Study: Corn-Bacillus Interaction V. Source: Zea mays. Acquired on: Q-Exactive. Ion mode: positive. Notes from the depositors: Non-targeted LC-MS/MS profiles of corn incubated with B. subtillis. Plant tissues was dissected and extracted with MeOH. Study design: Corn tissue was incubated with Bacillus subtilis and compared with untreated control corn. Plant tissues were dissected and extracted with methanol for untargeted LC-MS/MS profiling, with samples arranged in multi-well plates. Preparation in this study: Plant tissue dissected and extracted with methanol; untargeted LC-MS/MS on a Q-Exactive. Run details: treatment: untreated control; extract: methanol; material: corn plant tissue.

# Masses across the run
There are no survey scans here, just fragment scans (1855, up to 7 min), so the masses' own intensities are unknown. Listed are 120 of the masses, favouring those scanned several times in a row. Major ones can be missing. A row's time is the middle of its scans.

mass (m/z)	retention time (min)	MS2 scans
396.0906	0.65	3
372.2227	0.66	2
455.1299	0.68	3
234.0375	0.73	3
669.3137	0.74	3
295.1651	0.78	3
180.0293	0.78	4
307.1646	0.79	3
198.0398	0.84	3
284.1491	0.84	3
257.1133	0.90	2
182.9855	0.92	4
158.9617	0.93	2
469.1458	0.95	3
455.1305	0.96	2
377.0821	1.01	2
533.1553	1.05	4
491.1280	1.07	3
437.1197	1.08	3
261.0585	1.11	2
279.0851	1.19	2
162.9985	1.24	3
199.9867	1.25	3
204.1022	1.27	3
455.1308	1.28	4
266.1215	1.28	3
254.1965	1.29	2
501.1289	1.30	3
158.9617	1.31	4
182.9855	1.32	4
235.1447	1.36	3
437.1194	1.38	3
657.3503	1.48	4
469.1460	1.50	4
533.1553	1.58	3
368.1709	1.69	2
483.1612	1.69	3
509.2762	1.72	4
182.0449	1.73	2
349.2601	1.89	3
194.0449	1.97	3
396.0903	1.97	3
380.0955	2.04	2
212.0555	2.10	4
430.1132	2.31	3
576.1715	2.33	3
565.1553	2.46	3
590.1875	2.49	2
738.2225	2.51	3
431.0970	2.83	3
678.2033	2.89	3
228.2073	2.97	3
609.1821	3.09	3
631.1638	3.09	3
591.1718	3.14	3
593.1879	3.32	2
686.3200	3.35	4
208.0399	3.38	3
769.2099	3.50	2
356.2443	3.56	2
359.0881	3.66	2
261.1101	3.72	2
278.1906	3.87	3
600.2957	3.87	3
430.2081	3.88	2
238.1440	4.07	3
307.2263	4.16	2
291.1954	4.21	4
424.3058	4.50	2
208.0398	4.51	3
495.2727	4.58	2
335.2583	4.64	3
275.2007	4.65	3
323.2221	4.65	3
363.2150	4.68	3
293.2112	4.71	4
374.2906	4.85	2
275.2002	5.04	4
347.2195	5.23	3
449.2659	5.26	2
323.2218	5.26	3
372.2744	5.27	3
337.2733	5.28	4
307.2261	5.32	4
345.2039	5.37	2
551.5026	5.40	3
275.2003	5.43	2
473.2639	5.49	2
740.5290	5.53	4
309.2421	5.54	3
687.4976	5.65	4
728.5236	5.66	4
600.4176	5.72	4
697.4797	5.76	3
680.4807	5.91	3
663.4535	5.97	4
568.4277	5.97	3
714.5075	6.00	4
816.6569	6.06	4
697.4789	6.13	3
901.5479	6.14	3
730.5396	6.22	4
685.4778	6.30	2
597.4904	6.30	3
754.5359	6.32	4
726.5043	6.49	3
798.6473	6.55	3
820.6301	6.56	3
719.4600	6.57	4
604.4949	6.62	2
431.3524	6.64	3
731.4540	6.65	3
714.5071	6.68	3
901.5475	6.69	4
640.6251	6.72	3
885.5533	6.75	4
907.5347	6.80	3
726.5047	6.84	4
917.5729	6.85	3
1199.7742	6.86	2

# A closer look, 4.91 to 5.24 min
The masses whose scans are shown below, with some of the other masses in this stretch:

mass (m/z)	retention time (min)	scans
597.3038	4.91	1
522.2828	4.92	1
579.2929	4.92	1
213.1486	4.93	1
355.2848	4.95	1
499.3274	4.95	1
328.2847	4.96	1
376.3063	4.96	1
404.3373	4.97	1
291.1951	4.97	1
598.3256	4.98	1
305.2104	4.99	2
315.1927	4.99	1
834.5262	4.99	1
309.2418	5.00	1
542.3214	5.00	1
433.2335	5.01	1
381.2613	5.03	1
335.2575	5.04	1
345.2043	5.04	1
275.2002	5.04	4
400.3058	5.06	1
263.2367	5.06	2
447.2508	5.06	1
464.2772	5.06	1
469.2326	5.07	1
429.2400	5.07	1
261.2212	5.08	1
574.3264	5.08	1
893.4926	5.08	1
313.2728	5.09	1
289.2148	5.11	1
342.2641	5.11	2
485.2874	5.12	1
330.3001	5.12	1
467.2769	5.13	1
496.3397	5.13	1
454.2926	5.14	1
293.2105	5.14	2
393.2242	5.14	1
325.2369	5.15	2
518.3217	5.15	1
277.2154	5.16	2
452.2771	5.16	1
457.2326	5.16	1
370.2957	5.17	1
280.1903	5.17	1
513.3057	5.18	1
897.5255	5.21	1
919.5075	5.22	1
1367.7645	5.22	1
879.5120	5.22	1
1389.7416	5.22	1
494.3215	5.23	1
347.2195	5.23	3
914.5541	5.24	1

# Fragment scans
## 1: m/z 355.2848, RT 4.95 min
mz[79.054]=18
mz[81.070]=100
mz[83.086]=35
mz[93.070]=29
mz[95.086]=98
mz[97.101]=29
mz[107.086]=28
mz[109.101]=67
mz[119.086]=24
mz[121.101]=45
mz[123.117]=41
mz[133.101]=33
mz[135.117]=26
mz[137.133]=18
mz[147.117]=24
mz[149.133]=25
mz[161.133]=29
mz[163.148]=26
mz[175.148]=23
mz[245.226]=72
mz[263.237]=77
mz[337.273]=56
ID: C21H39O4+; most likely C21H38O4 as [M+H]+. No structure assigned. Confidence 0.96.
Peak assignments: m/z 337.273 C21H37O3+; m/z 263.237 C18H31O+; m/z 245.226 C18H29+; m/z 175.148 C13H19+; m/z 163.148 C12H19+; m/z 161.133 C12H17+; m/z 149.133 C11H17+; m/z 147.117 C11H15+; m/z 137.133 C10H17+; m/z 135.117 C10H15+; m/z 133.101 C10H13+; m/z 123.117 C9H15+; m/z 121.101 C9H13+; m/z 119.086 C9H11+; m/z 109.101 C8H13+; m/z 107.086 C8H11+; m/z 97.101 C7H13+; m/z 95.086 C7H11+; m/z 93.070 C7H9+; m/z 83.086 C6H11+; m/z 81.070 C6H9+; m/z 79.054 C6H7+

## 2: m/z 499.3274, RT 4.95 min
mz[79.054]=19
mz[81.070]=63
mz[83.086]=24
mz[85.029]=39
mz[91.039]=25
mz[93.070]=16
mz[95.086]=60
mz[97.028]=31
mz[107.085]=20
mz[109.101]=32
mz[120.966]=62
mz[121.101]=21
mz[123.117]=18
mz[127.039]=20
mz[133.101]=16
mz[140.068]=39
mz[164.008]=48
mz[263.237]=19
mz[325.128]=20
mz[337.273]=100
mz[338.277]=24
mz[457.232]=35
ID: Mass differences fit C6H10O5 to 337.273. Small ions: 133.101 C10H13+, 127.039 C6H7O3+, 123.117 C9H15+, 121.101 C9H13+, 109.101 C8H13+, 107.085 C8H11+, 97.028 C5H5O2+, 95.086 C7H11+, 93.070 C7H9+, 91.039 C3H7O3+, 85.029 C4H5O2+, 83.086 C6H11+, 81.070 C6H9+, 79.054 C6H7+. Formula: undetermined. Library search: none.

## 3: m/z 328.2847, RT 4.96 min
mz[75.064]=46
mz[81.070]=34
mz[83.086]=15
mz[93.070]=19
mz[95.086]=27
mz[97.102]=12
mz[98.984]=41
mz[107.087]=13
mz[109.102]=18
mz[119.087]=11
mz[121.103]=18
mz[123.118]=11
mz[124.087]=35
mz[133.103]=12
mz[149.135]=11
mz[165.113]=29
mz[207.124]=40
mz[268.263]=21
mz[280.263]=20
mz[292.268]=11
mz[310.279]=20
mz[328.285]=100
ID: The ion is C19H38NO3+. This scan alone may not settle the call.

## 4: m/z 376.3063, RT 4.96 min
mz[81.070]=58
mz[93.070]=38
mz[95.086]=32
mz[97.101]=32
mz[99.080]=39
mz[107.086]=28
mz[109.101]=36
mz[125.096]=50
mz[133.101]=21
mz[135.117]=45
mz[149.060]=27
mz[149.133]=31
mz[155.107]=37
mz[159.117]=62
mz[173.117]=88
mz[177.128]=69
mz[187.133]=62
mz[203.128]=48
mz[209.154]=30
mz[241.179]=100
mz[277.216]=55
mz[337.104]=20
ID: C20H42NO5+; most likely C20H38O5 as [M+NH4]+. No structure assigned. Confidence 0.96. Likely class: Fatty Acyls.
Peak assignments: m/z 277.216 C18H29O2+; m/z 203.128 C10H19O4+; m/z 187.133 C10H19O3+; m/z 177.128 C12H17O+; m/z 173.117 C9H17O3+; m/z 159.117 C12H15+; m/z 155.107 C9H15O2+; m/z 149.133 C11H17+; m/z 149.060 C9H9O2+; m/z 135.117 C10H15+; m/z 133.101 C10H13+; m/z 125.096 C8H13O+; m/z 109.101 C8H13+; m/z 107.086 C8H11+; m/z 99.080 C6H11O+; m/z 97.101 C7H13+; m/z 95.086 C7H11+; m/z 93.070 C7H9+; m/z 81.070 C6H9+

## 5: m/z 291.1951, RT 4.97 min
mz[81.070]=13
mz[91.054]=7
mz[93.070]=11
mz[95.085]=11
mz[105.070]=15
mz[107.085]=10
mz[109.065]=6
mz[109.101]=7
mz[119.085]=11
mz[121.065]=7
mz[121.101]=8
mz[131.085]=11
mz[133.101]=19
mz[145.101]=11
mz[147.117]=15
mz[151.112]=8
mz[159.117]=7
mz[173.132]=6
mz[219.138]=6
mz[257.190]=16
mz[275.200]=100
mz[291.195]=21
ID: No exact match. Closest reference: FA 18:2;O3 ([M+H-2H2O]+ 293.2111), shifted by -2.0157 (-H2). That gives C18H27O3+. The link is tentative.
Peak assignments: m/z 291.195 C18H27O3+ precursor; m/z 173.132 C13H17+; m/z 159.117 C12H15+; m/z 151.112 C10H15O+; m/z 147.117 C11H15+; m/z 145.101 C11H13+; m/z 133.101 C10H13+; m/z 131.085 C10H11+; m/z 121.101 C9H13+; m/z 121.065 C8H9O+; m/z 119.085 C9H11+; m/z 109.101 C8H13+; m/z 109.065 C7H9O+; m/z 107.085 C8H11+; m/z 105.070 C8H9+; m/z 95.085 C7H11+; m/z 93.070 C7H9+; m/z 91.054 C7H7+; m/z 81.070 C6H9+

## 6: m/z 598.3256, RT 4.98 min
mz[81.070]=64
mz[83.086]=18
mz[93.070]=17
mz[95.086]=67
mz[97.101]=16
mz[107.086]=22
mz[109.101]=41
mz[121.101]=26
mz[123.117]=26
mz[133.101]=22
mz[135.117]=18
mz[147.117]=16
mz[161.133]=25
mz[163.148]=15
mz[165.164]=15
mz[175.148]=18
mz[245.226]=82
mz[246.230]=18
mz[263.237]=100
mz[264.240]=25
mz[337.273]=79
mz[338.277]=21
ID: Tentatively the lipid SQMG 18:2 (C27H48O11S, [M+NH4]+). Confidence 0.57.
Peak assignments: m/z 337.273 C21H37O3+; m/z 263.237 C18H31O+; m/z 245.226 C18H29+; m/z 175.148 C13H19+; m/z 165.164 C12H21+; m/z 163.148 C12H19+; m/z 161.133 C12H17+; m/z 147.117 C11H15+; m/z 135.117 C10H15+; m/z 133.101 C10H13+; m/z 123.117 C9H15+; m/z 121.101 C9H13+; m/z 109.101 C8H13+; m/z 107.086 C8H11+; m/z 97.101 C7H13+; m/z 95.086 C7H11+; m/z 93.070 C7H9+; m/z 83.086 C6H11+; m/z 81.070 C6H9+

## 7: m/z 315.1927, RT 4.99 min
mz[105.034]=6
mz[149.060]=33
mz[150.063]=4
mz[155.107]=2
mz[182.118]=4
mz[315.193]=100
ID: [M+Na]+ of C18H28O3; best candidate, uncertain: 2-nonoxyethyl benzoate, CCCCCCCCCOCCOC(=O)c1ccccc1. Confidence 0.68.
Peak assignments: m/z 315.193 C18H28NaO3+ precursor; m/z 155.107 C9H15O2+; m/z 149.060 C9H9O2+; m/z 105.034 C7H5O+
Ranked candidates for C18H28O3 [M+Na]+: 2-nonoxyethyl benzoate, CCCCCCCCCOCCOC(=O)c1ccccc1, p=68%; none of these, p=32%

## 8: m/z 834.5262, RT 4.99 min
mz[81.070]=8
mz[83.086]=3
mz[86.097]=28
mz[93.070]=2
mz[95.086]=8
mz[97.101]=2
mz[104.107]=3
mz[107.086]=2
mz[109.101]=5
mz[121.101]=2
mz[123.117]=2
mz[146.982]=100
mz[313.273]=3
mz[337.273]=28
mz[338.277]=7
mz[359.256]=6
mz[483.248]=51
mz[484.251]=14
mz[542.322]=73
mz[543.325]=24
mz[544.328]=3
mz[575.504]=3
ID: Best ion formula, uncertain: C44H78NNaO10P+. This ion alone may not settle the call. Confidence 0.69.
Peak assignments: m/z 542.322 C26H50NNaO7P+; m/z 483.248 C23H41NaO7P+; m/z 359.256 C21H36NaO3+; m/z 337.273 C21H37O3+; m/z 146.982 C2H5NaO4P+; m/z 109.101 C8H13+; m/z 95.086 C7H11+; m/z 86.097 C5H12N+; m/z 81.070 C6H9+

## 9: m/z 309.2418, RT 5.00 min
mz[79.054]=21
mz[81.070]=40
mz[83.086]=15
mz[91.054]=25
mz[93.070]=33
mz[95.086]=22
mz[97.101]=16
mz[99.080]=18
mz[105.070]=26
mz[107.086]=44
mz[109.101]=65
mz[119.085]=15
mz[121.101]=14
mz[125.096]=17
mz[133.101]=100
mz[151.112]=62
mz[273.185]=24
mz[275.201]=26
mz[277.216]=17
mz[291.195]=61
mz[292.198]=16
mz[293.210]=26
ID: Best ion formula, uncertain: C19H33O3+. Confidence 0.67.
Peak assignments: m/z 293.210 C18H29O3+; m/z 277.216 C18H29O2+; m/z 275.201 C18H27O2+; m/z 151.112 C10H15O+; m/z 133.101 C10H13+; m/z 125.096 C8H13O+; m/z 121.101 C9H13+; m/z 119.085 C9H11+; m/z 109.101 C8H13+; m/z 107.086 C8H11+; m/z 105.070 C8H9+; m/z 99.080 C6H11O+; m/z 97.101 C7H13+; m/z 95.086 C7H11+; m/z 93.070 C7H9+; m/z 91.054 C7H7+; m/z 83.086 C6H11+; m/z 81.070 C6H9+; m/z 79.054 C6H7+

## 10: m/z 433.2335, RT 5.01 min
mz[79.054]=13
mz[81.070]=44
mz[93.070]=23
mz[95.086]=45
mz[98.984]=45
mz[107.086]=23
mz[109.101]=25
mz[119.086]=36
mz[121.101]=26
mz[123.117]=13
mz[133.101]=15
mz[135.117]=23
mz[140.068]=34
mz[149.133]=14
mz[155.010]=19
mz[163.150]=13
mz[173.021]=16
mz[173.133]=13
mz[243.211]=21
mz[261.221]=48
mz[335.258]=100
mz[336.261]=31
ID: C21H38O7P+; most likely C21H37O7P as [M+H]+. No structure assigned. Confidence 0.89. Likely class: Glycerophospholipids.
Peak assignments: m/z 335.258 C21H35O3+; m/z 261.221 C18H29O+; m/z 243.211 C18H27+; m/z 173.133 C13H17+; m/z 173.021 C3H10O6P+; m/z 155.010 C3H8O5P+; m/z 149.133 C11H17+; m/z 135.117 C10H15+; m/z 133.101 C10H13+; m/z 123.117 C9H15+; m/z 121.101 C9H13+; m/z 119.086 C9H11+; m/z 109.101 C8H13+; m/z 107.086 C8H11+; m/z 98.984 H4O4P+; m/z 95.086 C7H11+; m/z 93.070 C7H9+; m/z 81.070 C6H9+; m/z 79.054 C6H7+

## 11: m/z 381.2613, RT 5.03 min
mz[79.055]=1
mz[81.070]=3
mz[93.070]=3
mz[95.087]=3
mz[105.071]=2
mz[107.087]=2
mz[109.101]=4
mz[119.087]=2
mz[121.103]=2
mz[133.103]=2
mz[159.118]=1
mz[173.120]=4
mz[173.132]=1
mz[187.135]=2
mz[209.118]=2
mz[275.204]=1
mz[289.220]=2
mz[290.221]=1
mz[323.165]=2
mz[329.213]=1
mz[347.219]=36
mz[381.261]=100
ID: Appears at about the same time as scan 4, and together they fit one molecule, C20H38O5, as [M+NH4]+ there and [M+Na]+ here. That would make the ion C20H38NaO5+.
Peak assignments: m/z 381.261 C20H38NaO5+ precursor; m/z 209.118 C12H17O3+; m/z 109.101 C8H13+; m/z 105.071 C8H9+; m/z 95.087 C7H11+; m/z 93.070 C7H9+; m/z 81.070 C6H9+

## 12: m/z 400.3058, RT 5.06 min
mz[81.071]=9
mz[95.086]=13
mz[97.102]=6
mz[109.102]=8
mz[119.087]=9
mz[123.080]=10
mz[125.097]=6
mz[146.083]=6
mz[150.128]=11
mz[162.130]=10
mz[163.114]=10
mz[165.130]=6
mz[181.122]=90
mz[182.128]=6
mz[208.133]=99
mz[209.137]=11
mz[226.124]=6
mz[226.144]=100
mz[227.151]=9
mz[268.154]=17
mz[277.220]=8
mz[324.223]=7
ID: Best ion formula, uncertain: C22H42NO5+. Confidence 0.88.
Peak assignments: m/z 226.144 C12H20NO3+; m/z 208.133 C12H18NO2+; m/z 181.122 C11H17O2+; m/z 150.128 C10H16N+; m/z 123.080 C8H11O+; m/z 97.102 C7H13+; m/z 95.086 C7H11+

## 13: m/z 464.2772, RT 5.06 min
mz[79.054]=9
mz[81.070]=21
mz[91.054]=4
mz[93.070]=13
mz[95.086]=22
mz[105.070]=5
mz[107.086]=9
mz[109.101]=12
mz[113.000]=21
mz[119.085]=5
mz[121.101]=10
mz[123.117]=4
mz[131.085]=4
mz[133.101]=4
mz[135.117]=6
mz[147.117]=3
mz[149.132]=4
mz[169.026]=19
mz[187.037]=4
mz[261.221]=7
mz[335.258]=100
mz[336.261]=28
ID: C22H43NO7P+; most likely C22H39O7P as [M+NH4]+. No structure assigned. Confidence 0.98. Likely class: Glycerophospholipids.
Peak assignments: m/z 335.258 C21H35O3+; m/z 261.221 C18H29O+; m/z 187.037 C4H12O6P+; m/z 169.026 C4H10O5P+; m/z 135.117 C10H15+; m/z 133.101 C10H13+; m/z 123.117 C9H15+; m/z 121.101 C9H13+; m/z 119.085 C9H11+; m/z 113.000 CH6O4P+; m/z 109.101 C8H13+; m/z 107.086 C8H11+; m/z 105.070 C8H9+; m/z 95.086 C7H11+; m/z 93.070 C7H9+; m/z 91.054 C7H7+; m/z 81.070 C6H9+; m/z 79.054 C6H7+
Ranked candidates for C22H39O7P [M+NH4]+: CCC=CCC=CCC=CCCCCCCCC(=O)OCC(O)COP(=O)(O)OC (in silico), p=16%; CCC=CCC=CCC=CCCCCCCCC(=O)OC(CO)COP(=O)(O)OC (in silico), p=3%; none of these, p=81%

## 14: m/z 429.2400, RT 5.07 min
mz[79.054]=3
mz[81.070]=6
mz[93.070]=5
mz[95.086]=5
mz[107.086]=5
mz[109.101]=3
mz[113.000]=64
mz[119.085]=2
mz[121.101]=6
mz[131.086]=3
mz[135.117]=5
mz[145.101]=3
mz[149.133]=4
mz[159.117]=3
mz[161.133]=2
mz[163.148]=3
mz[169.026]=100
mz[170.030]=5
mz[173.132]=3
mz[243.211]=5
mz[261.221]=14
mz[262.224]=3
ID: Tentative formulas, best first: C22H38O6P+, score 0.71; C27H34NaO3+, score 0.10. The first would be C22H37O6P as [M+H]+. Under C22H38O6P+: fragment formulas: 261.221 C18H29O+, 243.211 C18H27+, 169.026 C4H10O5P+, 149.133 C11H17+, 135.117 C10H15+, 121.101 C9H13+, 113.000 CH6O4P+, 107.086 C8H11+, 95.086 C7H11+, 93.070 C7H9+, 81.070 C6H9+. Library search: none.

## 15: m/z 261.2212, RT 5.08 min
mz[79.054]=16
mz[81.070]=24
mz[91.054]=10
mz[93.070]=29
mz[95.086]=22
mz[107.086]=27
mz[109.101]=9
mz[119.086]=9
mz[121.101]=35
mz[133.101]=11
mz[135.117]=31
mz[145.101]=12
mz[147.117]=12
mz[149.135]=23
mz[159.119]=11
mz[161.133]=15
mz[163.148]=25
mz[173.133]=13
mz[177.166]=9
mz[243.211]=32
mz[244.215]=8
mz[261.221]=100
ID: The ion is C18H29O+. Confidence 1.00.
Peak assignments: m/z 261.221 C18H29O+ precursor; m/z 243.211 C18H27+; m/z 173.133 C13H17+; m/z 163.148 C12H19+; m/z 161.133 C12H17+; m/z 147.117 C11H15+; m/z 145.101 C11H13+; m/z 135.117 C10H15+; m/z 133.101 C10H13+; m/z 121.101 C9H13+; m/z 119.086 C9H11+; m/z 109.101 C8H13+; m/z 107.086 C8H11+; m/z 95.086 C7H11+; m/z 93.070 C7H9+; m/z 91.054 C7H7+; m/z 81.070 C6H9+; m/z 79.054 C6H7+

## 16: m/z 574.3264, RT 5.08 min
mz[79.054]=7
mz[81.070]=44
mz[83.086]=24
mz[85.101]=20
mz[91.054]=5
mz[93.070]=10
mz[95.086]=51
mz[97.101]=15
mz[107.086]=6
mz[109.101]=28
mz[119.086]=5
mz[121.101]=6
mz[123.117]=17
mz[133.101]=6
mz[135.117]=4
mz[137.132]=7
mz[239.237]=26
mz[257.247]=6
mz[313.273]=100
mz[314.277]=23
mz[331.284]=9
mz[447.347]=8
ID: Tentatively the lipid SQMG 16:0 (C25H48O11S, [M+NH4]+). Confidence 0.57.
Peak assignments: m/z 331.284 C19H39O4+; m/z 313.273 C19H37O3+; m/z 257.247 C16H33O2+; m/z 239.237 C16H31O+; m/z 137.132 C10H17+; m/z 135.117 C10H15+; m/z 133.101 C10H13+; m/z 123.117 C9H15+; m/z 121.101 C9H13+; m/z 119.086 C9H11+; m/z 109.101 C8H13+; m/z 107.086 C8H11+; m/z 97.101 C7H13+; m/z 95.086 C7H11+; m/z 93.070 C7H9+; m/z 91.054 C7H7+; m/z 85.101 C6H13+; m/z 83.086 C6H11+; m/z 81.070 C6H9+; m/z 79.054 C6H7+

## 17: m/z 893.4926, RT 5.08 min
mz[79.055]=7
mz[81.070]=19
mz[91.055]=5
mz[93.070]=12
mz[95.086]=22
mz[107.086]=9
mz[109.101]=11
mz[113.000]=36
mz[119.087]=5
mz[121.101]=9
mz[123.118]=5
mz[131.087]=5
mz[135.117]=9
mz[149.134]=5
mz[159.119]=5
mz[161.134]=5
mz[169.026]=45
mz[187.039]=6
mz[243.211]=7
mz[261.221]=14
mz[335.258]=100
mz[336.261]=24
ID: Appears at about the same time as scan 13, and together they fit one molecule, C22H39O7P, as [M+NH4]+ there and [2M+H]+ here. That would make the ion C44H79O14P2+.
Peak assignments: m/z 335.258 C21H35O3+; m/z 261.221 C18H29O+; m/z 243.211 C18H27+; m/z 187.039 C11H7O3+; m/z 169.026 C4H10O5P+; m/z 135.117 C10H15+; m/z 121.101 C9H13+; m/z 113.000 CH6O4P+; m/z 109.101 C8H13+; m/z 107.086 C8H11+; m/z 95.086 C7H11+; m/z 93.070 C7H9+; m/z 81.070 C6H9+; m/z 79.055 C6H7+
Ranked candidates for C22H39O7P [2M+H]+: CCC=CCC=CCC=CCCCCCCCC(=O)OCC(O)COP(=O)(O)OC (in silico), p=10%; CCC=CCC=CCC=CCCCCCCCC(=O)OC(CO)COP(=O)(O)OC (in silico), p=5%; none of these, p=85%

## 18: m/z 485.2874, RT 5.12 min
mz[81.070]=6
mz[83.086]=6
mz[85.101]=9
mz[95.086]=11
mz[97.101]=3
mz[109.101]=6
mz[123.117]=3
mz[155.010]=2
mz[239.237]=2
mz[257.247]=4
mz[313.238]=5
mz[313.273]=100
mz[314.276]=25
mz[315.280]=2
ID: Level 3: C22H45O9P | [M+H]+ | LPG 16:0 or isomer.
Peak assignments: m/z 313.273 C19H37O3+; m/z 257.247 C16H33O2+; m/z 239.237 C16H31O+; m/z 155.010 C3H8O5P+; m/z 109.101 C8H13+

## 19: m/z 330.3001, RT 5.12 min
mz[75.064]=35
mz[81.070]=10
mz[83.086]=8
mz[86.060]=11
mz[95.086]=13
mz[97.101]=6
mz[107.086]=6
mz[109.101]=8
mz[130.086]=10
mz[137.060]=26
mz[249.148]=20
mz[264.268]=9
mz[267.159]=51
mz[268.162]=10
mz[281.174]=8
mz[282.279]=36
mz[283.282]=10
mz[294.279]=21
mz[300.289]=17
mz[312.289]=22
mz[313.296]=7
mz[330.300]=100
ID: Best ion formula, uncertain: C19H40NO3+. Confidence 0.56.
Peak assignments: m/z 330.300 C19H40NO3+ precursor; m/z 312.289 C19H38NO2+; m/z 300.289 C18H38NO2+; m/z 294.279 C19H36NO+; m/z 282.279 C18H36NO+; m/z 264.268 C18H34N+; m/z 130.086 C6H12NO2+; m/z 109.101 C8H13+; m/z 107.086 C8H11+; m/z 97.101 C7H13+; m/z 95.086 C7H11+; m/z 86.060 C4H8NO+; m/z 83.086 C6H11+; m/z 81.070 C6H9+

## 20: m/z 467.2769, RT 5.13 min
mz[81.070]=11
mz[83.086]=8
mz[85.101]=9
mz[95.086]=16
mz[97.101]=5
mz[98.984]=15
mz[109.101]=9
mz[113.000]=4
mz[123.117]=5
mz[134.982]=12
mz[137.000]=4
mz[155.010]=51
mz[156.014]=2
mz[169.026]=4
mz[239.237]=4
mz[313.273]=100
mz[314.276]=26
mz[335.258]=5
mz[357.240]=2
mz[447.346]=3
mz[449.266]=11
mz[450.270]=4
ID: Elutes with scan 18, and the two masses fit one molecule, C22H45O9P, as [M+H]+ there and [M+H-H2O]+ here. Likely the lipid LPG 16:0 (C22H45O9P, [M+H-H2O]+). Confidence 0.74.
Peak assignments: m/z 449.266 C22H42O7P+; m/z 335.258 C21H35O3+; m/z 313.273 C19H37O3+; m/z 239.237 C16H31O+; m/z 169.026 C4H10O5P+; m/z 155.010 C3H8O5P+; m/z 137.000 C3H6O4P+; m/z 123.117 C9H15+; m/z 109.101 C8H13+; m/z 98.984 H4O4P+; m/z 97.101 C7H13+; m/z 95.086 C7H11+; m/z 85.101 C6H13+; m/z 83.086 C6H11+; m/z 81.070 C6H9+

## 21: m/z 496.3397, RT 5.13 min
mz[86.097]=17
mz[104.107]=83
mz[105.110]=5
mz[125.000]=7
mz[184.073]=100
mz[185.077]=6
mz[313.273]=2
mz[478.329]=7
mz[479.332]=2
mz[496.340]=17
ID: [M+H]+ of LPC 16:0, C24H50NO7P (rule-based lipid annotation). Branching and the place of the chain on the backbone are not determined.
Peak assignments: m/z 496.340 C24H51NO7P+ precursor; m/z 478.329 C24H49NO6P+; m/z 184.073 C5H15NO4P+; m/z 125.000 C2H6O4P+; m/z 104.107 C5H14NO+; m/z 86.097 C5H12N+

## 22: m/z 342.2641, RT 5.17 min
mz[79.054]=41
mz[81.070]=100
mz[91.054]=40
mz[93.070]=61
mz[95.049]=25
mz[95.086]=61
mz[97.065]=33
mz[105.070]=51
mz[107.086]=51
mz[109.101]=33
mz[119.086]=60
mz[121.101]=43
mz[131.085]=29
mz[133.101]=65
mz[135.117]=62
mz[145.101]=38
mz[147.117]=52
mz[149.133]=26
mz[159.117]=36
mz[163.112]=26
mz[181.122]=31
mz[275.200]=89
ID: The ion is C19H36NO4+. Confidence 1.00.
Peak assignments: m/z 275.200 C18H27O2+; m/z 181.122 C11H17O2+; m/z 163.112 C11H15O+; m/z 159.117 C12H15+; m/z 149.133 C11H17+; m/z 147.117 C11H15+; m/z 145.101 C11H13+; m/z 135.117 C10H15+; m/z 133.101 C10H13+; m/z 131.085 C10H11+; m/z 121.101 C9H13+; m/z 119.086 C9H11+; m/z 109.101 C8H13+; m/z 107.086 C8H11+; m/z 105.070 C8H9+; m/z 97.065 C6H9O+; m/z 95.086 C7H11+; m/z 95.049 C6H7O+; m/z 93.070 C7H9+; m/z 91.054 C7H7+; m/z 81.070 C6H9+; m/z 79.054 C6H7+

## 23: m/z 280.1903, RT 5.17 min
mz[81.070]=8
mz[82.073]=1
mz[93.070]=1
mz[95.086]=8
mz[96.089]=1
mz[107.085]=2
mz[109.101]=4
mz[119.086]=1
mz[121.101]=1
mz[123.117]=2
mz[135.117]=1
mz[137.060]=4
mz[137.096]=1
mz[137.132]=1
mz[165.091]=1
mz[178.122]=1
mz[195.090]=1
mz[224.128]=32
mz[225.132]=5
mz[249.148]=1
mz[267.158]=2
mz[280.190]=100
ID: The ion is C16H26NO3+. Confidence 0.99.
Peak assignments: m/z 280.190 C16H26NO3+ precursor; m/z 249.148 C15H21O3+; m/z 224.128 C12H18NO3+; m/z 165.091 C10H13O2+; m/z 137.132 C10H17+; m/z 137.060 C8H9O2+; m/z 123.117 C9H15+; m/z 121.101 C9H13+; m/z 109.101 C8H13+; m/z 107.085 C8H11+; m/z 95.086 C7H11+; m/z 93.070 C7H9+; m/z 81.070 C6H9+

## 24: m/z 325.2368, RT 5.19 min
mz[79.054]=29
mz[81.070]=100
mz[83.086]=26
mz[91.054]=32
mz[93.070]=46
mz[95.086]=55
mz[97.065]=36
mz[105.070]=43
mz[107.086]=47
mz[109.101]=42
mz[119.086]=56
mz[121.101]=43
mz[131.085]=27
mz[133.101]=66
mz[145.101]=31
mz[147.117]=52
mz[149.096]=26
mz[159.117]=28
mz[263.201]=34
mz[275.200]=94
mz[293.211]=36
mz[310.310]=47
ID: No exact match. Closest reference: FA 18:2;O3 ([M+H-H2O]+ 311.2217), shifted by +14.0157 (+CH2). Ion formula C19H33O4+. Reads as one more CH2 (methylated form or homolog). The scaffold is a hypothesis.
Peak assignments: m/z 293.211 C18H29O3+; m/z 275.200 C18H27O2+; m/z 159.117 C12H15+; m/z 149.096 C10H13O+; m/z 147.117 C11H15+; m/z 145.101 C11H13+; m/z 133.101 C10H13+; m/z 131.085 C10H11+; m/z 121.101 C9H13+; m/z 119.086 C9H11+; m/z 109.101 C8H13+; m/z 107.086 C8H11+; m/z 105.070 C8H9+; m/z 97.065 C6H9O+; m/z 95.086 C7H11+; m/z 93.070 C7H9+; m/z 91.054 C7H7+; m/z 83.086 C6H11+; m/z 81.070 C6H9+; m/z 79.054 C6H7+

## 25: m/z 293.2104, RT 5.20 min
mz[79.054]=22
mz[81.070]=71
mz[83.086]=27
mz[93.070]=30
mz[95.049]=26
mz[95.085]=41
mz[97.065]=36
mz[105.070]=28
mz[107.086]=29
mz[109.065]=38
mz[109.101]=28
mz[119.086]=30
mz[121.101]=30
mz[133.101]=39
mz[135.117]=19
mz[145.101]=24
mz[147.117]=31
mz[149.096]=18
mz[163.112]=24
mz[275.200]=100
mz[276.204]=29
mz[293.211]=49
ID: The ion is C18H29O3+. Confidence 1.00. Likely class: Fatty Acyls.
Peak assignments: m/z 293.211 C18H29O3+ precursor; m/z 275.200 C18H27O2+; m/z 163.112 C11H15O+; m/z 149.096 C10H13O+; m/z 147.117 C11H15+; m/z 145.101 C11H13+; m/z 135.117 C10H15+; m/z 133.101 C10H13+; m/z 121.101 C9H13+; m/z 119.086 C9H11+; m/z 109.101 C8H13+; m/z 109.065 C7H9O+; m/z 107.086 C8H11+; m/z 105.070 C8H9+; m/z 97.065 C6H9O+; m/z 95.085 C7H11+; m/z 95.049 C6H7O+; m/z 93.070 C7H9+; m/z 83.086 C6H11+; m/z 81.070 C6H9+; m/z 79.054 C6H7+

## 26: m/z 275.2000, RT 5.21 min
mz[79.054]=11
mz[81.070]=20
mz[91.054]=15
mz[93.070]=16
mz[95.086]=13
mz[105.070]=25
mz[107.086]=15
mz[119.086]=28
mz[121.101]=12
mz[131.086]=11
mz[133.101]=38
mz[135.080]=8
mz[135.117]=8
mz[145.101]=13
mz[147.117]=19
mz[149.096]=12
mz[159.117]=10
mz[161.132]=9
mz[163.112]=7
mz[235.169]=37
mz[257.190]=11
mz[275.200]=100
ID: The ion is C18H27O2+. Confidence 1.00. Likely class: Fatty Acyls.
Peak assignments: m/z 275.200 C18H27O2+ precursor; m/z 257.190 C18H25O+; m/z 235.169 C15H23O2+; m/z 163.112 C11H15O+; m/z 161.132 C12H17+; m/z 159.117 C12H15+; m/z 149.096 C10H13O+; m/z 147.117 C11H15+; m/z 145.101 C11H13+; m/z 135.117 C10H15+; m/z 135.080 C9H11O+; m/z 133.101 C10H13+; m/z 131.086 C10H11+; m/z 121.101 C9H13+; m/z 119.086 C9H11+; m/z 107.086 C8H11+; m/z 105.070 C8H9+; m/z 95.086 C7H11+; m/z 93.070 C7H9+; m/z 91.054 C7H7+; m/z 81.070 C6H9+; m/z 79.054 C6H7+

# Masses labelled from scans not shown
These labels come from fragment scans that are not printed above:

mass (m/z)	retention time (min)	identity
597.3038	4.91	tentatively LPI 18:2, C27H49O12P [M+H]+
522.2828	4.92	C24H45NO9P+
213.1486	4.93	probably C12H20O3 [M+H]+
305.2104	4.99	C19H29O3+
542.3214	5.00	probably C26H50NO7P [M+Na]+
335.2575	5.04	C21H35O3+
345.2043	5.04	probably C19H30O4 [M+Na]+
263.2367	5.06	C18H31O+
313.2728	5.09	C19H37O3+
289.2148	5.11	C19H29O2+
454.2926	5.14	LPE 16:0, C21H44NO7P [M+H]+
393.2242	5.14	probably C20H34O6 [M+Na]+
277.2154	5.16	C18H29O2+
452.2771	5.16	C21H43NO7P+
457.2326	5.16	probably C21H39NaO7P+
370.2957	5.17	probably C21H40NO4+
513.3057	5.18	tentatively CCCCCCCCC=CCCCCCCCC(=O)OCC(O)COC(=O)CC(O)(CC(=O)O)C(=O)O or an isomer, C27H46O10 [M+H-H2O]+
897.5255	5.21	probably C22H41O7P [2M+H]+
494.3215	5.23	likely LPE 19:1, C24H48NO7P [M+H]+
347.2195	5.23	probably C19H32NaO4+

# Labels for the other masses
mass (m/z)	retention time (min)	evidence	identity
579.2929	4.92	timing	probably [M+H-H2O]+ of the molecule that gives 597.3038 (tentatively LPI 18:2)
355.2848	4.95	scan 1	probably C21H38O4 [M+H]+
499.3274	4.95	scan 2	unknown
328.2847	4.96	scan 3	probably C19H38NO3+
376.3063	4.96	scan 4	probably C20H38O5 [M+NH4]+
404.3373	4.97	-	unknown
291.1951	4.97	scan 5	C18H27O3+
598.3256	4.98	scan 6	tentatively SQMG 18:2, C27H48O11S [M+NH4]+
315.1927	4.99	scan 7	tentatively 2-nonoxyethyl benzoate, C18H28O3 [M+Na]+, usually a lab contaminant
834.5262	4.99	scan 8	tentatively C44H78NNaO10P+
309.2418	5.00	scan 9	tentatively C19H33O3+
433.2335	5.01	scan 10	probably C21H37O7P [M+H]+
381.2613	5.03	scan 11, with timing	probably [M+Na]+ of the molecule that gives 376.3063 (C20H38O5)
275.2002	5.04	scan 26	C18H27O2+
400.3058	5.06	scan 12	tentatively C22H42NO5+
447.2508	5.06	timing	probably [M+H]+ of the molecule that gives 464.2772 (C22H39O7P)
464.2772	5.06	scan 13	probably C22H39O7P [M+NH4]+
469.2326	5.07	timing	probably [M+Na]+ of the molecule that gives 464.2772 (C22H39O7P)
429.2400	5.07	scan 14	unknown
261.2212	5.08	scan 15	C18H29O+
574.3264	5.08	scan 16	tentatively SQMG 16:0, C25H48O11S [M+NH4]+
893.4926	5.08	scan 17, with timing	probably [2M+H]+ of the molecule that gives 464.2772 (C22H39O7P)
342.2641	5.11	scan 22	C19H36NO4+
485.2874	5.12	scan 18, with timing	probably [M+H]+ of the molecule that gives 467.2769 (likely LPG 16:0)
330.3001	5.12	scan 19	tentatively C19H40NO3+
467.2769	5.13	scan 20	likely LPG 16:0, C22H45O9P [M+H-H2O]+
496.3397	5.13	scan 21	LPC 16:0, C24H50NO7P [M+H]+
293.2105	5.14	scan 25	C18H29O3+
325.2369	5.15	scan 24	C19H33O4+
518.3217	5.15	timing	probably [M+Na]+ of the molecule that gives 496.3397 (LPC 16:0)
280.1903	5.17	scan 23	C16H26NO3+
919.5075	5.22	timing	probably [2M+Na]+ of the molecule that gives 897.5255 (C22H41O7P)
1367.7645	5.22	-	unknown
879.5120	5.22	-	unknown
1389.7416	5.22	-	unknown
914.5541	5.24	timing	probably [2M+NH4]+ of the molecule that gives 897.5255 (C22H41O7P)

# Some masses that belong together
- At 4.91 min, 2 masses probably come from one molecule, tentatively LPI 18:2 (C27H49O12P): 597.3038 [M+H]+ and 579.2929 [M+H-H2O]+.
- At 4.96 min, 2 masses probably come from one molecule, C20H38O5: 376.3063 [M+NH4]+ and 381.2613 [M+Na]+.
- At 5.06 min, 4 masses probably come from one molecule, C22H39O7P: 464.2772 [M+NH4]+, 447.2508 [M+H]+, 469.2326 [M+Na]+ and 893.4926 [2M+H]+.
- At 5.13 min, 2 masses probably come from one molecule, likely LPG 16:0 (C22H45O9P): 467.2769 [M+H-H2O]+ and 485.2874 [M+H]+.
- At 5.13 min, 2 masses probably come from one molecule, LPC 16:0 (C24H50NO7P): 496.3397 [M+H]+ and 518.3217 [M+Na]+.
- At 5.21 min, 3 masses probably come from one molecule, C22H41O7P: 897.5255 [2M+H]+, 919.5075 [2M+Na]+ and 914.5541 [2M+NH4]+.